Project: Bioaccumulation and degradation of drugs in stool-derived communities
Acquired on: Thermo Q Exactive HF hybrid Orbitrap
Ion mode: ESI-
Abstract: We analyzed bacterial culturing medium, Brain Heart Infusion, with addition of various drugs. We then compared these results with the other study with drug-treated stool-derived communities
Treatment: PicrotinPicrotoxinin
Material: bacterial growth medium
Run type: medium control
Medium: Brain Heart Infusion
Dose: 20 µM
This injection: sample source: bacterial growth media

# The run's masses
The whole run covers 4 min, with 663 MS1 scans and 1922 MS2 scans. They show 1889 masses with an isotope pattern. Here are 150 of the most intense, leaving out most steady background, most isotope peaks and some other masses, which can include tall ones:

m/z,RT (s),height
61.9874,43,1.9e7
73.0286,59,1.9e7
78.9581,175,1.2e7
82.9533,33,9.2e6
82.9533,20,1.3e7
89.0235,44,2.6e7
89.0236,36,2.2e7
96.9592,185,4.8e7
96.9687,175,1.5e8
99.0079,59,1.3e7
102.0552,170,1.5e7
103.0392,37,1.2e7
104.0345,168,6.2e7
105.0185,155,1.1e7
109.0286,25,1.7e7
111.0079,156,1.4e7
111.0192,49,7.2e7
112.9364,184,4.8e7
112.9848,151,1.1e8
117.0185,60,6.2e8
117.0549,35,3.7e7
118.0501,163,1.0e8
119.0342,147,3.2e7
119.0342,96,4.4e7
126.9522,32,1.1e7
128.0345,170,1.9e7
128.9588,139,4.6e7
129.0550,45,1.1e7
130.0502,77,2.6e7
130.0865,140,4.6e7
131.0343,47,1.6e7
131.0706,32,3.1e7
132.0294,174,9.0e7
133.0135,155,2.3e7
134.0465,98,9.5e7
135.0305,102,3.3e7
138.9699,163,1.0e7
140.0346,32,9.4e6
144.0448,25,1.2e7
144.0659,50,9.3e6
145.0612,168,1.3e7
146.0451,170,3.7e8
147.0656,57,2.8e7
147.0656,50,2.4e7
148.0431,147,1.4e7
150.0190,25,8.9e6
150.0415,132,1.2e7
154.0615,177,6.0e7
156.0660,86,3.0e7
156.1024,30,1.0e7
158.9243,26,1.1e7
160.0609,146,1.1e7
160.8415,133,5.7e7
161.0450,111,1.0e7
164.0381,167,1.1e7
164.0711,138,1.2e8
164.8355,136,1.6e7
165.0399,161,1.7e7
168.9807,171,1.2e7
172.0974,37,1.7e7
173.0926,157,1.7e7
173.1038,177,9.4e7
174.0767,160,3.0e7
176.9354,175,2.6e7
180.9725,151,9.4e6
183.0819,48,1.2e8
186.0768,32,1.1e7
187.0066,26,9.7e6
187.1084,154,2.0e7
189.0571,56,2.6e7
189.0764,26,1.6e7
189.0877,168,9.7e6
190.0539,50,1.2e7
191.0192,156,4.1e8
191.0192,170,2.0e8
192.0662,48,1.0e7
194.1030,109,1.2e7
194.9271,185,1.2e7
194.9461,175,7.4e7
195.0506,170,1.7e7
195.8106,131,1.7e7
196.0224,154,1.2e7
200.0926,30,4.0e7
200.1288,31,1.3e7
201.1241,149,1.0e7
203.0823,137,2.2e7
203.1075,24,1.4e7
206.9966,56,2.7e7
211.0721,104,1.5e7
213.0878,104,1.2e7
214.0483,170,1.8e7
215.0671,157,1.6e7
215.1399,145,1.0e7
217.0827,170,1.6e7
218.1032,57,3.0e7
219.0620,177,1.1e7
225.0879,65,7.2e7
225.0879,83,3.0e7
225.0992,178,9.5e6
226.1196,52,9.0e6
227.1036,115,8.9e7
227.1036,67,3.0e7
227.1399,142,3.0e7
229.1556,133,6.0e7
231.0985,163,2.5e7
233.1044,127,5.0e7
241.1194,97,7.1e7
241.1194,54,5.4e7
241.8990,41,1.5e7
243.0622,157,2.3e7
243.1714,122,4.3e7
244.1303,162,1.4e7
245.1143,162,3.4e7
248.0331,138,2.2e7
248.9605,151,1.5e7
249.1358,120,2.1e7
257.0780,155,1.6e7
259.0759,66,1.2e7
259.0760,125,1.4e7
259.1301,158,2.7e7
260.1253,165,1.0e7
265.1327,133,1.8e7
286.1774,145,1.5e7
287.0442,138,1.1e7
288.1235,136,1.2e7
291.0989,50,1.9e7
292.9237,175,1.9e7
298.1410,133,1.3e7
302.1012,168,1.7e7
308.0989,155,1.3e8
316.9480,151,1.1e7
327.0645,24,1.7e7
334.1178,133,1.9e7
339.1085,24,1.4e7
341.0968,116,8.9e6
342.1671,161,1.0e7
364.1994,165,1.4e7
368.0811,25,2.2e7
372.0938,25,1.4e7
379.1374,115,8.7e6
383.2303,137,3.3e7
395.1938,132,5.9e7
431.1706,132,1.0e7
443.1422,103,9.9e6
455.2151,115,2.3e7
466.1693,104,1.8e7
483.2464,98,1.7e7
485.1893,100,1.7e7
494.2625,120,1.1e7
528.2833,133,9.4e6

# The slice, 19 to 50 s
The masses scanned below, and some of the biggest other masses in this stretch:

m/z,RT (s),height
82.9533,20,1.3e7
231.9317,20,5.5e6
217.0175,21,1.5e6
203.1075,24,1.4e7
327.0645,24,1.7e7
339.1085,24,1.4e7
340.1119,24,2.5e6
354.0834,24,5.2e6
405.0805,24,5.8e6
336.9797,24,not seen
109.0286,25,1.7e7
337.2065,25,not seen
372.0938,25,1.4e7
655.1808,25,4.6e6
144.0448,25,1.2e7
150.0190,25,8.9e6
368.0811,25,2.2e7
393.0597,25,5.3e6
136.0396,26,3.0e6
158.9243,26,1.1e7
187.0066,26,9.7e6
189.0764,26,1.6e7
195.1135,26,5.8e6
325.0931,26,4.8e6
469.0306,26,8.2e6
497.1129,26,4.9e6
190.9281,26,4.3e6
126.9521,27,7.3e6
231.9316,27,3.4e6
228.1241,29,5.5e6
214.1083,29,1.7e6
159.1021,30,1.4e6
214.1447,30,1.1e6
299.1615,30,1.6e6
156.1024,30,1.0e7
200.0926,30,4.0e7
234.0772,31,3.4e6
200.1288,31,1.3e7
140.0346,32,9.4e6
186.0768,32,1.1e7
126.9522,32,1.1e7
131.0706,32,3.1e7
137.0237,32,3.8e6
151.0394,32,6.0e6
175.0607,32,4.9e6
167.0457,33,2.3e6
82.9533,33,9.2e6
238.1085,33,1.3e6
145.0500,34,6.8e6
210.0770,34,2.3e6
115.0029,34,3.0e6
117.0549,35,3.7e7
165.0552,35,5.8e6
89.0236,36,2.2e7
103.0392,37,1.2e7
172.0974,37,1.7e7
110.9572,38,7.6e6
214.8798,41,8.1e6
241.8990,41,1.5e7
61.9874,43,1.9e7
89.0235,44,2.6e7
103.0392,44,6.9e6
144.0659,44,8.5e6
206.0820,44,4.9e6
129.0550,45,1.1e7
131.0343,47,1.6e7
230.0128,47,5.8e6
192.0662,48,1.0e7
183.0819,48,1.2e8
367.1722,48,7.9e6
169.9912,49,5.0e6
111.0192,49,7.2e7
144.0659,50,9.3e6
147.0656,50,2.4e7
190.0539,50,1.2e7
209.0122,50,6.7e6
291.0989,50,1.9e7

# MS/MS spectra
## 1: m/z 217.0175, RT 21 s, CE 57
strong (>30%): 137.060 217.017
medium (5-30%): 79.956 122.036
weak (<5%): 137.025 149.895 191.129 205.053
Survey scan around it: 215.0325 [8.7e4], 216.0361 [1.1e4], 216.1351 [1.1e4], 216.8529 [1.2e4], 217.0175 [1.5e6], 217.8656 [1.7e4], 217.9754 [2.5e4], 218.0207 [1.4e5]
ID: Likely formula C8H10O5S ([M-H]-, ion C8H9O5S-). Likely class: Organic sulfuric acids and derivatives.
Candidates for C8H10O5S [M-H]-, with the chance of each: 2-methoxy-4-methylphenol sulfate, COc1cc(C)ccc1OS(=O)(=O)O: 0.39; none of these: 0.61

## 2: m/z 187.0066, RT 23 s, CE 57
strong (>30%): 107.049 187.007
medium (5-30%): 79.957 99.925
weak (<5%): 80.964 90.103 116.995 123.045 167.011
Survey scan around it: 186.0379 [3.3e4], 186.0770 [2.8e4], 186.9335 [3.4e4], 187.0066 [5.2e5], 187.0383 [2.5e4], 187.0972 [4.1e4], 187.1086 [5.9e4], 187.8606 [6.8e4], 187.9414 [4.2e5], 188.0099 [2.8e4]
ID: Composition C7H7O4S-; not identified further. Likely class: Organic sulfuric acids and derivatives.

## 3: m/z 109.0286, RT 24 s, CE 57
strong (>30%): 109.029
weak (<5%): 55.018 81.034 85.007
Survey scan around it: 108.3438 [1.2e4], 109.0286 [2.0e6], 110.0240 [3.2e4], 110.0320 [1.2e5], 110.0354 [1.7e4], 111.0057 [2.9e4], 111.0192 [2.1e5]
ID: Precursor loses CO to 81.034. Peaks explained: 81.034 C5H5O-, 55.018 C3H3O-. Best ion formula, uncertain: C6H5O2-.
Candidates for C6H6O2 [M-H]-, with the chance of each: 2-hydroxy-3-methyl-4-methylidenecyclobut-2-en-1-one, C=C1C(=O)C(O)=C1C: 0.14; 3-hydroxy-2-methylcyclopenta-2,4-dien-1-one, CC1=C(O)C=CC1=O: 0.03; none of these: 0.83

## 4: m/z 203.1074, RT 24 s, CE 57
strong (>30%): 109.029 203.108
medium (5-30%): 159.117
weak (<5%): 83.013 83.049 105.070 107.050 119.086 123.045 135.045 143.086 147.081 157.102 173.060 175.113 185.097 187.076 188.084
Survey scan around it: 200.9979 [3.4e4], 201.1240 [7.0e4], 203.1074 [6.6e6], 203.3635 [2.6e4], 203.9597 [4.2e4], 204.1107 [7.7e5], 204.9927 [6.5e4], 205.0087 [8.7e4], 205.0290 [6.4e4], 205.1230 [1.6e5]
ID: Assigned ions: 159.117 C12H15-, 119.086 C9H11-, 109.029 C6H5O2-. Composition C13H15O2-; not identified further.

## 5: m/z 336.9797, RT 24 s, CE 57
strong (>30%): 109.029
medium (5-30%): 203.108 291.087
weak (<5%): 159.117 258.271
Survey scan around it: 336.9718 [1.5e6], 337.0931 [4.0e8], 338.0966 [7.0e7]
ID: Best ion formula, uncertain: C13H12Cl3O4-.
Candidates for C13H12Cl2O4 [M+Cl]-, with the chance of each: Ethacrynic acid, C=C(CC)C(=O)c1ccc(OCC(=O)O)c(Cl)c1Cl: 0.11; none of these: 0.89

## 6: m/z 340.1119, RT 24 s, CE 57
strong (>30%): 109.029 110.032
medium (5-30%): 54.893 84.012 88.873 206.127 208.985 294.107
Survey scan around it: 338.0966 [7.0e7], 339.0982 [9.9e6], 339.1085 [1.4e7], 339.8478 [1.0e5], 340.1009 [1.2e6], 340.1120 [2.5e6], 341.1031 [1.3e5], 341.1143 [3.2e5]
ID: Precursor loses CH2O2 to 294.107. Candidate ion formulas, none certain: C15H19FN3O3S- 0.47. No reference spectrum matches.

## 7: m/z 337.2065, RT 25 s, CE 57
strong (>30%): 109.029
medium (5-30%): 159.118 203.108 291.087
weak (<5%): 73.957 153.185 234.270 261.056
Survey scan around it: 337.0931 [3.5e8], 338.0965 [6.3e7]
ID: Candidate ion formulas, none certain: C17H29N4OS- 0.24. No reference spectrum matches.

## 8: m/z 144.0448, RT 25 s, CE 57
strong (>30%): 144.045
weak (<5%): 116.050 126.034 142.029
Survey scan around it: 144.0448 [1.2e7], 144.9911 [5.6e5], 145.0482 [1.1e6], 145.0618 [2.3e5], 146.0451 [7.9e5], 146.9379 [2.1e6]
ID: Likely formula C9H7NO ([M-H]-, ion C9H6NO-). Likely class: Indoles and derivatives.

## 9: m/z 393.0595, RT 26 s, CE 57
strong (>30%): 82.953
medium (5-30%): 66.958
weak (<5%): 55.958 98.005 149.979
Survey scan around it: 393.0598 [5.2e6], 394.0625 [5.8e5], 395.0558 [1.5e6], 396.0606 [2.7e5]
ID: Reads as inorganic or metal-containing ion.

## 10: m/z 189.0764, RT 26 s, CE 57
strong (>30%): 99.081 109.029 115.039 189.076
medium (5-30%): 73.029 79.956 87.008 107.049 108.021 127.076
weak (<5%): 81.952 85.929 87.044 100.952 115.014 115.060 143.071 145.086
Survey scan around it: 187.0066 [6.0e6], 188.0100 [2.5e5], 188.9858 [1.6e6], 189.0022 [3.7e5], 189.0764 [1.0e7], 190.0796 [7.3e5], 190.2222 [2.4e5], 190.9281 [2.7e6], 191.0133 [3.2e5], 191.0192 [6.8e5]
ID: Peaks explained: 115.039 C5H7O3-, 99.081 C6H11O-. Composition C8H13O5-; not identified further.

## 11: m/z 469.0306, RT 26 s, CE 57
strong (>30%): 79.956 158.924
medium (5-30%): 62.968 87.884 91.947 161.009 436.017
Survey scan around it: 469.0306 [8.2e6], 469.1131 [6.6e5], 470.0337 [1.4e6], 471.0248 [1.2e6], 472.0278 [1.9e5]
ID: Reads as inorganic or metal-containing ion.

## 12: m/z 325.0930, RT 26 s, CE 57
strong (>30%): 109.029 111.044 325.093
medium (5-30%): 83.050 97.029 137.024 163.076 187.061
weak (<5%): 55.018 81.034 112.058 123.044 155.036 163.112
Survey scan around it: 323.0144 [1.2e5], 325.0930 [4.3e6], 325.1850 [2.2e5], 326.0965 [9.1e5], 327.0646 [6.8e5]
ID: Candidate ion formulas, none certain: C15H17O8- 0.76; C16H13N4O4- 0.18. The first would be C15H18O8 as [M-H]-. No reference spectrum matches.

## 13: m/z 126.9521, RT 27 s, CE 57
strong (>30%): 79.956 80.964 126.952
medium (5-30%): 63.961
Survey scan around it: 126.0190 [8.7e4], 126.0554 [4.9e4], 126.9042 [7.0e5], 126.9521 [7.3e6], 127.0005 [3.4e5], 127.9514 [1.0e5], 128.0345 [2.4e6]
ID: Likely formula CH4O3S2 ([M-H]-, ion CH3O3S2-).
Candidates for CH4O3S2 [M-H]-, with the chance of each: sulfanylmethanesulfonic acid, O=S(=O)(O)CS: 0.38; sulfosulfanylmethane, CSS(=O)(=O)O: 0.37; none of these: 0.25

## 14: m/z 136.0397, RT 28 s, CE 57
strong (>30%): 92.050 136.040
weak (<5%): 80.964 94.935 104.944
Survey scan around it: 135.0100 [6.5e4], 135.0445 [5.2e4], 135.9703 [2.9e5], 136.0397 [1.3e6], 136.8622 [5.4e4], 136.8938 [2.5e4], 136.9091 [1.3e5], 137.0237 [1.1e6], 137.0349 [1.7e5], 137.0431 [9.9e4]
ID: Likely formula C7H7NO2 ([M-H]-, ion C7H6NO2-).
Candidates for C7H7NO2 [M-H]-, with the chance of each: 4-aminobenzoic acid, Nc1ccc(C(=O)O)cc1: 0.38; N-Hydroxybenzamide, O=C(NO)c1ccccc1: 0.05; none of these: 0.57

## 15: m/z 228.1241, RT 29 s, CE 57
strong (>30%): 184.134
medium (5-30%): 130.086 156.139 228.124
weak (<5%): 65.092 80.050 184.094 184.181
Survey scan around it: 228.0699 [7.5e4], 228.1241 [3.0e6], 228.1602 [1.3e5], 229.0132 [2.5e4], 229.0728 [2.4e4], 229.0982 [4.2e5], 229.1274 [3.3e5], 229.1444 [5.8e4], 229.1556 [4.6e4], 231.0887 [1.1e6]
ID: Likely formula C11H19NO4 ([M-H]-, ion C11H18NO4-). Likely class: Carboxylic acids and derivatives.

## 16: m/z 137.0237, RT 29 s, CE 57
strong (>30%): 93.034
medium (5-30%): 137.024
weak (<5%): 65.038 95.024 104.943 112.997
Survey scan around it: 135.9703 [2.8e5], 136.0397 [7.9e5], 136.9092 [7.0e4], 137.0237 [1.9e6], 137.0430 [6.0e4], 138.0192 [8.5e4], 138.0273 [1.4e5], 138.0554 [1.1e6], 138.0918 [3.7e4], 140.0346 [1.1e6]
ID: Likely formula C7H6O3 ([M-H]-, ion C7H5O3-).
Candidates for C7H6O3 [M-H]-, with the chance of each: Salicylic acid, O=C(O)c1ccccc1O: 0.36; 7-oxabicyclo[4.1.0]hepta-2,4-diene-2-carboxylic acid, O=C(O)C1=CC=CC2OC12: 0.10; 4-Hydroxybenzoic acid, O=C(O)c1ccc(O)cc1: 0.09; none of these: 0.45

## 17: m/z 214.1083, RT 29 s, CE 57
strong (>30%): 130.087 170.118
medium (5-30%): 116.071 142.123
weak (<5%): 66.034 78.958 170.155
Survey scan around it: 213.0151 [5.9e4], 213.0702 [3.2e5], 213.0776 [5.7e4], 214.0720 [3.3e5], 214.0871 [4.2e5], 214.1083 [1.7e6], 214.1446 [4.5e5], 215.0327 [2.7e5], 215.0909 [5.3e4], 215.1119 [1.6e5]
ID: Likely formula C10H17NO4 ([M-H]-, ion C10H16NO4-).
Candidates for C10H17NO4 [M-H]-, with the chance of each: 4-methyl-2-(2-oxobutanoylamino)pentanoic acid, CCC(=O)C(=O)NC(CC(C)C)C(=O)O: 0.24; Dihydrokainic acid, CC(C)C1CNC(C(=O)O)C1CC(=O)O: 0.04; 4-methyl-2-(4-oxobutanoylamino)pentanoic acid, CC(C)CC(NC(=O)CCC=O)C(=O)O: 0.04; CCC(=O)C(=O)NC(C(=O)O)C(C)CC (in silico): 0.03; none of these: 0.65

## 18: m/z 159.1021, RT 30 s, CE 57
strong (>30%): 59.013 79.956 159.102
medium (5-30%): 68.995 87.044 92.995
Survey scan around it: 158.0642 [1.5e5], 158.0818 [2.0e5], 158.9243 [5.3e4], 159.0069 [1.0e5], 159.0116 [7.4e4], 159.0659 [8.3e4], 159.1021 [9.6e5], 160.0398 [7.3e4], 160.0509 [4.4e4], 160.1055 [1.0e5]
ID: Assigned ions: 87.044 C4H7O2-, 59.013 C2H3O2-. Composition C8H15O3-; not identified further.
Candidates for C8H16O3 [M-H]-, with the chance of each: 3-Hydroxyoctanoic acid, CCCCCC(O)CC(=O)O: 0.35; none of these: 0.65

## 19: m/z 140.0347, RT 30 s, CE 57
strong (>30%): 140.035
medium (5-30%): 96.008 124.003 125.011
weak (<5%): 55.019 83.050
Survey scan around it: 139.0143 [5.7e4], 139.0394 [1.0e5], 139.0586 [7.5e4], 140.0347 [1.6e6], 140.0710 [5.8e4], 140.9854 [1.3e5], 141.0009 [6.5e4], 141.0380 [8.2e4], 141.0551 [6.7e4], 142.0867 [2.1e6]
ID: Likely formula C6H7NO3 ([M-H]-, ion C6H6NO3-).

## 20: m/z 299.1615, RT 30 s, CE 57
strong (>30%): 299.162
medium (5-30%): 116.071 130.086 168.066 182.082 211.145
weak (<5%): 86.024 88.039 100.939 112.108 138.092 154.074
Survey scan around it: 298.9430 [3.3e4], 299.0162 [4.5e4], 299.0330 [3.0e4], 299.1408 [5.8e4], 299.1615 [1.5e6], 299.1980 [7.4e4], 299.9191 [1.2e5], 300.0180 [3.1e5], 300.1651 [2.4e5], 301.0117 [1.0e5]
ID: Peaks explained: 182.082 C9H12NO3-, 116.071 C5H10NO2-. Composition C14H23N2O5-; not identified further. Likely class: Carboxylic acids and derivatives.

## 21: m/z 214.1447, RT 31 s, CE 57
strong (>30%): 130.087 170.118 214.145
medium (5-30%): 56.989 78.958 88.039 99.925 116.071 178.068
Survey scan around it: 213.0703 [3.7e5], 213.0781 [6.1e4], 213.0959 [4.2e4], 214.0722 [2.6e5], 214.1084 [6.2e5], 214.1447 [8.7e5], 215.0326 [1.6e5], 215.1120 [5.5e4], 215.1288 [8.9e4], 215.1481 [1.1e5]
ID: Likely formula C11H21NO3 ([M-H]-, ion C11H20NO3-). Likely class: Carboxylic acids and derivatives.

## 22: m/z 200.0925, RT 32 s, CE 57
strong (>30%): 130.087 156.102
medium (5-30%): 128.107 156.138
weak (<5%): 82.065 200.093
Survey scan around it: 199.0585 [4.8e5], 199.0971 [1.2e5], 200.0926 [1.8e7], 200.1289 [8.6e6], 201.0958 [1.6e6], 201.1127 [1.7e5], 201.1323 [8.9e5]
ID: Likely formula C9H15NO4 ([M-H]-, ion C9H14NO4-).
Candidates for C9H15NO4 [M-H]-, with the chance of each: 4-methyl-2-(2-oxopropanoylamino)pentanoic acid, CC(=O)C(=O)NC(CC(C)C)C(=O)O: 0.10; none of these: 0.90

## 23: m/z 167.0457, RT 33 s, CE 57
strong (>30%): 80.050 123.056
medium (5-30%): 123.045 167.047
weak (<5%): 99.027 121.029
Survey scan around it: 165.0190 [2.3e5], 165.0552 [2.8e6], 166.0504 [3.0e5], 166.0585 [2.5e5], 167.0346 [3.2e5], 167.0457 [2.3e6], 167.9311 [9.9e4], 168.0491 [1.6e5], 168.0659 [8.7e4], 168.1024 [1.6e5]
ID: Likely formula C7H8N2O3 ([M-H]-, ion C7H7N2O3-).

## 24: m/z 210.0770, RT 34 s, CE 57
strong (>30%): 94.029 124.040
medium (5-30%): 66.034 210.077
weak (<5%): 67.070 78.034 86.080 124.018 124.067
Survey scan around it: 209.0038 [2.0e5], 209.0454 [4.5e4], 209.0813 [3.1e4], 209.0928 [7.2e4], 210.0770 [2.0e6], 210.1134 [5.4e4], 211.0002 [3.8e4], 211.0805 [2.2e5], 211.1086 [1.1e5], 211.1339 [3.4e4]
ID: Composition C10H12NO4-; not identified further.

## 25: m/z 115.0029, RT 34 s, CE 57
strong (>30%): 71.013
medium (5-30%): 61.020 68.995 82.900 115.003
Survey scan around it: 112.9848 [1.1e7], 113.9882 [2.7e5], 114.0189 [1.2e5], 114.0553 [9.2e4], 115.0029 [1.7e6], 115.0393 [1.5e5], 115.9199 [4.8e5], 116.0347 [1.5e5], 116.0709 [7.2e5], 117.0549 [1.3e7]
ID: Composition C4H3O4-; not identified further.

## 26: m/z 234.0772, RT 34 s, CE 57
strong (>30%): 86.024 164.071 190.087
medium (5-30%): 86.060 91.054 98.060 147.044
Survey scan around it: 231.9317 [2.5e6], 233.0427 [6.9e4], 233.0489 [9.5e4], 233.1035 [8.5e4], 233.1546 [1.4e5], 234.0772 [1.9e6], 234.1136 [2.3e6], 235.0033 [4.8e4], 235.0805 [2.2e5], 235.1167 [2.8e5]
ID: Assigned ions: 190.087 C11H12NO2-, 164.071 C9H10NO2-, 147.044 C9H7O2-, 86.024 C3H4NO2-. Likely formula C12H13NO4 ([M-H]-, ion C12H12NO4-). Likely class: Carboxylic acids and derivatives.
Candidates for C12H13NO4 [M-H]-, with the chance of each: 2-(2-oxopropanoylamino)-3-phenylpropanoic acid, CC(=O)C(=O)NC(Cc1ccccc1)C(=O)O: 0.29; 2-[[(2S)-oxirane-2-carbonyl]amino]-3-phenylpropanoic acid, O=C(O)C(Cc1ccccc1)NC(=O)C1CO1: 0.05; 2-(2-carboxyethylideneamino)-3-phenylpropanoic acid, O=C(O)CC=NC(Cc1ccccc1)C(=O)O: 0.04; none of these: 0.62

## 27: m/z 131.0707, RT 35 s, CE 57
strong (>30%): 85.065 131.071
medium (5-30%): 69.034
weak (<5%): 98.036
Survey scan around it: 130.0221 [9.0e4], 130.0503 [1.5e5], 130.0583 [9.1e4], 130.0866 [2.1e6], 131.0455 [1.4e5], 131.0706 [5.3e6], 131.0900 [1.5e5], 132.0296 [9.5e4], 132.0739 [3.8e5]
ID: Composition C6H11O3-; not identified further.

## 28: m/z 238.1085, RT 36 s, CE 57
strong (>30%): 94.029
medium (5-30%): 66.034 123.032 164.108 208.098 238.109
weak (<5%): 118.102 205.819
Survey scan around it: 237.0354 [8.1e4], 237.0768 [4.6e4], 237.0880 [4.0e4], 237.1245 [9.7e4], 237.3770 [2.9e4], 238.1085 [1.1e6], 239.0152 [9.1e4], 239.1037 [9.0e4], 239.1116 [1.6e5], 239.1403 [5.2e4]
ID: Likely formula C12H17NO4 ([M-H]-, ion C12H16NO4-).
Candidates for C12H17NO4 [M-H]-, with the chance of each: 1-(5-carboxypentyl)pyrraline, O=Cc1ccc(CO)n1CCCCCC(=O)O: 0.17; 2-[2-formyl-5-(hydroxymethyl)pyrrol-1-yl]hexanoic acid, CCCCC(C(=O)O)n1c(C=O)ccc1CO: 0.07; CC(C)CC(C(=O)O)n1c(C=O)ccc1CO (in silico): 0.05; CCC(C)C(C(=O)O)n1c(C=O)ccc1CO (in silico): 0.03; none of these: 0.68

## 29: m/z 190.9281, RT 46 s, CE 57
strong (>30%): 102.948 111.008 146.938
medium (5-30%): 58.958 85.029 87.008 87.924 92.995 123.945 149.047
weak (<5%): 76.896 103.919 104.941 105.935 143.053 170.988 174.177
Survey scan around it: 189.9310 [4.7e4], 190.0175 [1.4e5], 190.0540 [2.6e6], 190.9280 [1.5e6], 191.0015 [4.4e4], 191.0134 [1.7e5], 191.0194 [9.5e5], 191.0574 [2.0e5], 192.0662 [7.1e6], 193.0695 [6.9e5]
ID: Reads as inorganic or metal-containing ion.

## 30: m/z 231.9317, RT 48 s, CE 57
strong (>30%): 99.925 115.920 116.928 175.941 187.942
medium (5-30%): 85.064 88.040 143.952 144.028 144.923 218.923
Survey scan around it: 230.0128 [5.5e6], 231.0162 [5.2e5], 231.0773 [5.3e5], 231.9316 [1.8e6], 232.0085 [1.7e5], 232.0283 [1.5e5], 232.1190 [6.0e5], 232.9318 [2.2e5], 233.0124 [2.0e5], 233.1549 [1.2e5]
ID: Reads as inorganic or metal-containing ion.

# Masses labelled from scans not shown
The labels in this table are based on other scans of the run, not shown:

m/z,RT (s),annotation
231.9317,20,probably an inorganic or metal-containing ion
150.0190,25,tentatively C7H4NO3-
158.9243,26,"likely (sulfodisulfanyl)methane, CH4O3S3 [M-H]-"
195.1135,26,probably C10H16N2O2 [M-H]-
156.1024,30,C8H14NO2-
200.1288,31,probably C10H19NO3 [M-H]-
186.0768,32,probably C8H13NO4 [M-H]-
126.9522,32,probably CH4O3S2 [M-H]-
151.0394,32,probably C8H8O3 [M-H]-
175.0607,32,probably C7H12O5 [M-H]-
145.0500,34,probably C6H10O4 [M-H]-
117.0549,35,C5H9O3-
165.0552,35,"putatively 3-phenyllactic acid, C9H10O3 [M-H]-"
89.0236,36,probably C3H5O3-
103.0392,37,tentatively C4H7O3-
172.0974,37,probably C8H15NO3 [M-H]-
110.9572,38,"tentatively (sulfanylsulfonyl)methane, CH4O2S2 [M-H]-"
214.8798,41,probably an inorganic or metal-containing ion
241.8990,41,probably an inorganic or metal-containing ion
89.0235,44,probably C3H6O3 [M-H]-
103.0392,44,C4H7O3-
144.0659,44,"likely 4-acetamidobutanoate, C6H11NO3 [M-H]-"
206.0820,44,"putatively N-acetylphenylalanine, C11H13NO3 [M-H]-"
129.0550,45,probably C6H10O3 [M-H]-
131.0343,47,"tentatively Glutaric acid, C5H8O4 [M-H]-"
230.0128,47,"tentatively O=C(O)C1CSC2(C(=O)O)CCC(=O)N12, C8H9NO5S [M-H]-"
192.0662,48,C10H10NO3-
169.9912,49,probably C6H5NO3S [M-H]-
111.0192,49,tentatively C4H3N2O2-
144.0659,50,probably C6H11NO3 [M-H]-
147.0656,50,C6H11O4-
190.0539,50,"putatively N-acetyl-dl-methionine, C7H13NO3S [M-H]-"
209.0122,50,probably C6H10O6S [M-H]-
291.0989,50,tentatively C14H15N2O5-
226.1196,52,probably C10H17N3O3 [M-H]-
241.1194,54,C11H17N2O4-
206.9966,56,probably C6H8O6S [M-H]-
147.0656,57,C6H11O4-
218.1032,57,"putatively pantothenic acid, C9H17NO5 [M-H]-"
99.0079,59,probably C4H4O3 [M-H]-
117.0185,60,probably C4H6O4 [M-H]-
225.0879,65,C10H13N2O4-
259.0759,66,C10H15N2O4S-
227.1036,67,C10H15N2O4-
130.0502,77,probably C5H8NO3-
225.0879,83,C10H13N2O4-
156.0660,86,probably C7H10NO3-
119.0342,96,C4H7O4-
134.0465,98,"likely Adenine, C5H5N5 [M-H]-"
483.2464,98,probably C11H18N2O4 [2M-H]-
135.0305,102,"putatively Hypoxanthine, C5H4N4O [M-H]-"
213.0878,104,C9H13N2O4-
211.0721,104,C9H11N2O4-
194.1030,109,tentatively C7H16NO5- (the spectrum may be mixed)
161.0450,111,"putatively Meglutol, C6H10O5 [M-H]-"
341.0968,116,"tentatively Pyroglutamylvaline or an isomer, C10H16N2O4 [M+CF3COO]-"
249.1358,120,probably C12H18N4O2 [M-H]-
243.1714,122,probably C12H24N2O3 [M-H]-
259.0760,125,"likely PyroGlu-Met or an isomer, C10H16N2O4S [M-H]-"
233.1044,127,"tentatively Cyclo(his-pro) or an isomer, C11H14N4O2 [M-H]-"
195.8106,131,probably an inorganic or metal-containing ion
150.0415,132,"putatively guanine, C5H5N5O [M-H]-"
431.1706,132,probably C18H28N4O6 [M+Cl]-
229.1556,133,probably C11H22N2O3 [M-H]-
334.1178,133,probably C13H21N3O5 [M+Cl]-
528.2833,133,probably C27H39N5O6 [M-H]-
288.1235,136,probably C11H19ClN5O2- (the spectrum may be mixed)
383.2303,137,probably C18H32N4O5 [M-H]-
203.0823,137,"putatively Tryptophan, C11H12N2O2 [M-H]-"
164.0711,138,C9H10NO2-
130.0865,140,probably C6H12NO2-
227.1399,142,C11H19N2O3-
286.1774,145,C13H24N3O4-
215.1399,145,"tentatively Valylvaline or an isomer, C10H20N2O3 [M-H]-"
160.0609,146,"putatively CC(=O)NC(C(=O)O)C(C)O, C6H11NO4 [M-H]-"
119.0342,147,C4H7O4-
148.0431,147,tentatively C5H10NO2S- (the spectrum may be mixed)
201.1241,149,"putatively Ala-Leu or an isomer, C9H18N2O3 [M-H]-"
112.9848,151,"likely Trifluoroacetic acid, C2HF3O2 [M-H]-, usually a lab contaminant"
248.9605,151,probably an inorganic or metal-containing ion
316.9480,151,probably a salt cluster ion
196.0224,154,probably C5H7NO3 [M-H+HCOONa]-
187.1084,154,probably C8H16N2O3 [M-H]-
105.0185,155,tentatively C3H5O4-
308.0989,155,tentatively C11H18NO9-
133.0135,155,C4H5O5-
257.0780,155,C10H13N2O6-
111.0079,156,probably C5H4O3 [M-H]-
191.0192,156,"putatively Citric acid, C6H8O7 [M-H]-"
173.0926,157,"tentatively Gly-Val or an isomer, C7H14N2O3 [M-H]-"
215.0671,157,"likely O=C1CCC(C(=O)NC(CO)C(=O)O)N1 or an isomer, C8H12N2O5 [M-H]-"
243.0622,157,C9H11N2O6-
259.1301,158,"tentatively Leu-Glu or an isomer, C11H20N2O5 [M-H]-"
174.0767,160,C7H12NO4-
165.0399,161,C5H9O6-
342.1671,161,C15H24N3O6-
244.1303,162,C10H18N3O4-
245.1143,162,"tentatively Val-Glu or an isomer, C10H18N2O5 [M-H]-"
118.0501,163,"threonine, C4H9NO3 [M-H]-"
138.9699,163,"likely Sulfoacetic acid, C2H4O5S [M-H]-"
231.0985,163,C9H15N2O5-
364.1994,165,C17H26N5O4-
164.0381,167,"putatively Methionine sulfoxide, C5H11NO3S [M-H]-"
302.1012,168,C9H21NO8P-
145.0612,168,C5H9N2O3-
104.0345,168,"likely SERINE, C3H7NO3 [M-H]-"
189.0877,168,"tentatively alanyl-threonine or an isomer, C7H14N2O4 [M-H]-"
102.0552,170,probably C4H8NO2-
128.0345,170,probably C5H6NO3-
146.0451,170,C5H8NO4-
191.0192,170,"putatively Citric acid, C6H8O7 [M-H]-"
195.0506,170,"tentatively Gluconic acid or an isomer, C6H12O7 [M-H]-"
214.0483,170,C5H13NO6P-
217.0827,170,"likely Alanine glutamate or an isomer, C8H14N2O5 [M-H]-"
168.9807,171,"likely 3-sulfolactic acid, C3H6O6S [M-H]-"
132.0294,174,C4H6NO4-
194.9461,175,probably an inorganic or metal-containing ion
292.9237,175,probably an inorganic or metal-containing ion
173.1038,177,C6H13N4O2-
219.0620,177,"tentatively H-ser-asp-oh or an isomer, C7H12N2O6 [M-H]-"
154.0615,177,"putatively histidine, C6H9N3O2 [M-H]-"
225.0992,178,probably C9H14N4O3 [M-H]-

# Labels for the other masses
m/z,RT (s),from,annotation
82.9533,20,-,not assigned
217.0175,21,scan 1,probably C8H10O5S [M-H]-
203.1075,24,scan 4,C13H15O2-
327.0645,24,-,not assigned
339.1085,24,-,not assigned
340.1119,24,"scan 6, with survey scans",probably an isotope peak of 339.1085
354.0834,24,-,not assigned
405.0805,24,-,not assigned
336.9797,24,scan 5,"tentatively C13H12Cl3O4- (not in the survey scan, so doubtful)"
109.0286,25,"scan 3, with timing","C6H5O2-, probably an in-source fragment of the molecule that gives 189.0764 (C8H13O5-)"
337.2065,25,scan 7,not assigned
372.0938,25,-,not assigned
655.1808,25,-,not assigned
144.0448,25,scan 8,probably C9H7NO [M-H]-
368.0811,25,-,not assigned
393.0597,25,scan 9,probably an inorganic or metal-containing ion
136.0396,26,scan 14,probably C7H7NO2 [M-H]-
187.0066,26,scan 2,C7H7O4S-
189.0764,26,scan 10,C8H13O5-
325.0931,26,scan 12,not assigned
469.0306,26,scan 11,probably an inorganic or metal-containing ion
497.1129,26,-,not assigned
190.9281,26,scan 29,probably an inorganic or metal-containing ion
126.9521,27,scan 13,probably CH4O3S2 [M-H]-
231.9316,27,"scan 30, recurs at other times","probably an inorganic or metal-containing ion (perhaps background, or a peak's tail)"
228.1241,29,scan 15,probably C11H19NO4 [M-H]-
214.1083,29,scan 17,probably C10H17NO4 [M-H]-
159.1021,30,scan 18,C8H15O3-
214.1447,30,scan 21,probably C11H21NO3 [M-H]-
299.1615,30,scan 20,C14H23N2O5-
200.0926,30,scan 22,probably C9H15NO4 [M-H]-
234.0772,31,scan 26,probably C12H13NO4 [M-H]-
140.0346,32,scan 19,probably C6H7NO3 [M-H]-
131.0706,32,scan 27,C6H11O3-
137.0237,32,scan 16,probably C7H6O3 [M-H]-
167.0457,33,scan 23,probably C7H8N2O3 [M-H]-
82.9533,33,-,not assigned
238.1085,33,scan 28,probably C12H17NO4 [M-H]-
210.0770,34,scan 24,C10H12NO4-
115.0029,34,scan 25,C4H3O4-
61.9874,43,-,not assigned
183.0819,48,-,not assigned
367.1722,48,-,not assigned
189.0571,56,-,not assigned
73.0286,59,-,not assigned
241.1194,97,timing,probably [M-H]- of the molecule that gives 483.2464 (C11H18N2O4)
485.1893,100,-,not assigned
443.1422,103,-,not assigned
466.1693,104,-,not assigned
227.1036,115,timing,probably [M-H]- of the molecule that gives 341.0968 (tentatively Pyroglutamylvaline or an isomer)
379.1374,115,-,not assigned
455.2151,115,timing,probably [2M-H]- of the molecule that gives 341.0968 (tentatively Pyroglutamylvaline or an isomer)
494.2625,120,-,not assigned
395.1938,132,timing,probably [M-H]- of the molecule that gives 431.1706 (C18H28N4O6)
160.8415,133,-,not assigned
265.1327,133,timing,probably [M+Cl]- of the molecule that gives 229.1556 (C11H22N2O3)
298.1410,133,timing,probably [M-H]- of the molecule that gives 334.1178 (C13H21N3O5)
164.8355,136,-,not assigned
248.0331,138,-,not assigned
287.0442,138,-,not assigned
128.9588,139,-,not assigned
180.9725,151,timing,"probably [M-H+HCOONa]- of the molecule that gives 112.9848 (likely Trifluoroacetic acid), usually a lab contaminant"
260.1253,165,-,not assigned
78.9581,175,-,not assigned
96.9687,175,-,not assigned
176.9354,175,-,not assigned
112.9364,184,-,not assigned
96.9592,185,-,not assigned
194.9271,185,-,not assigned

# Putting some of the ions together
- At 98 s, 2 masses probably come from one molecule, C11H18N2O4: 483.2464 [2M-H]- and 241.1194 [M-H]-.
- At 116 s, 3 masses probably come from one molecule, tentatively Pyroglutamylvaline or an isomer (C10H16N2O4): 341.0968 [M+CF3COO]-, 227.1036 [M-H]- and 455.2151 [2M-H]-.
- At 132 s, 2 masses probably come from one molecule, C18H28N4O6: 431.1706 [M+Cl]- and 395.1938 [M-H]-.
- At 133 s, 2 masses probably come from one molecule, C11H22N2O3: 229.1556 [M-H]- and 265.1327 [M+Cl]-.
- At 133 s, 2 masses probably come from one molecule, C13H21N3O5: 334.1178 [M+Cl]- and 298.1410 [M-H]-.
- At 151 s, 2 masses probably come from one molecule, likely Trifluoroacetic acid (C2HF3O2), usually a lab contaminant: 112.9848 [M-H]- and 180.9725 [M-H+HCOONa]-.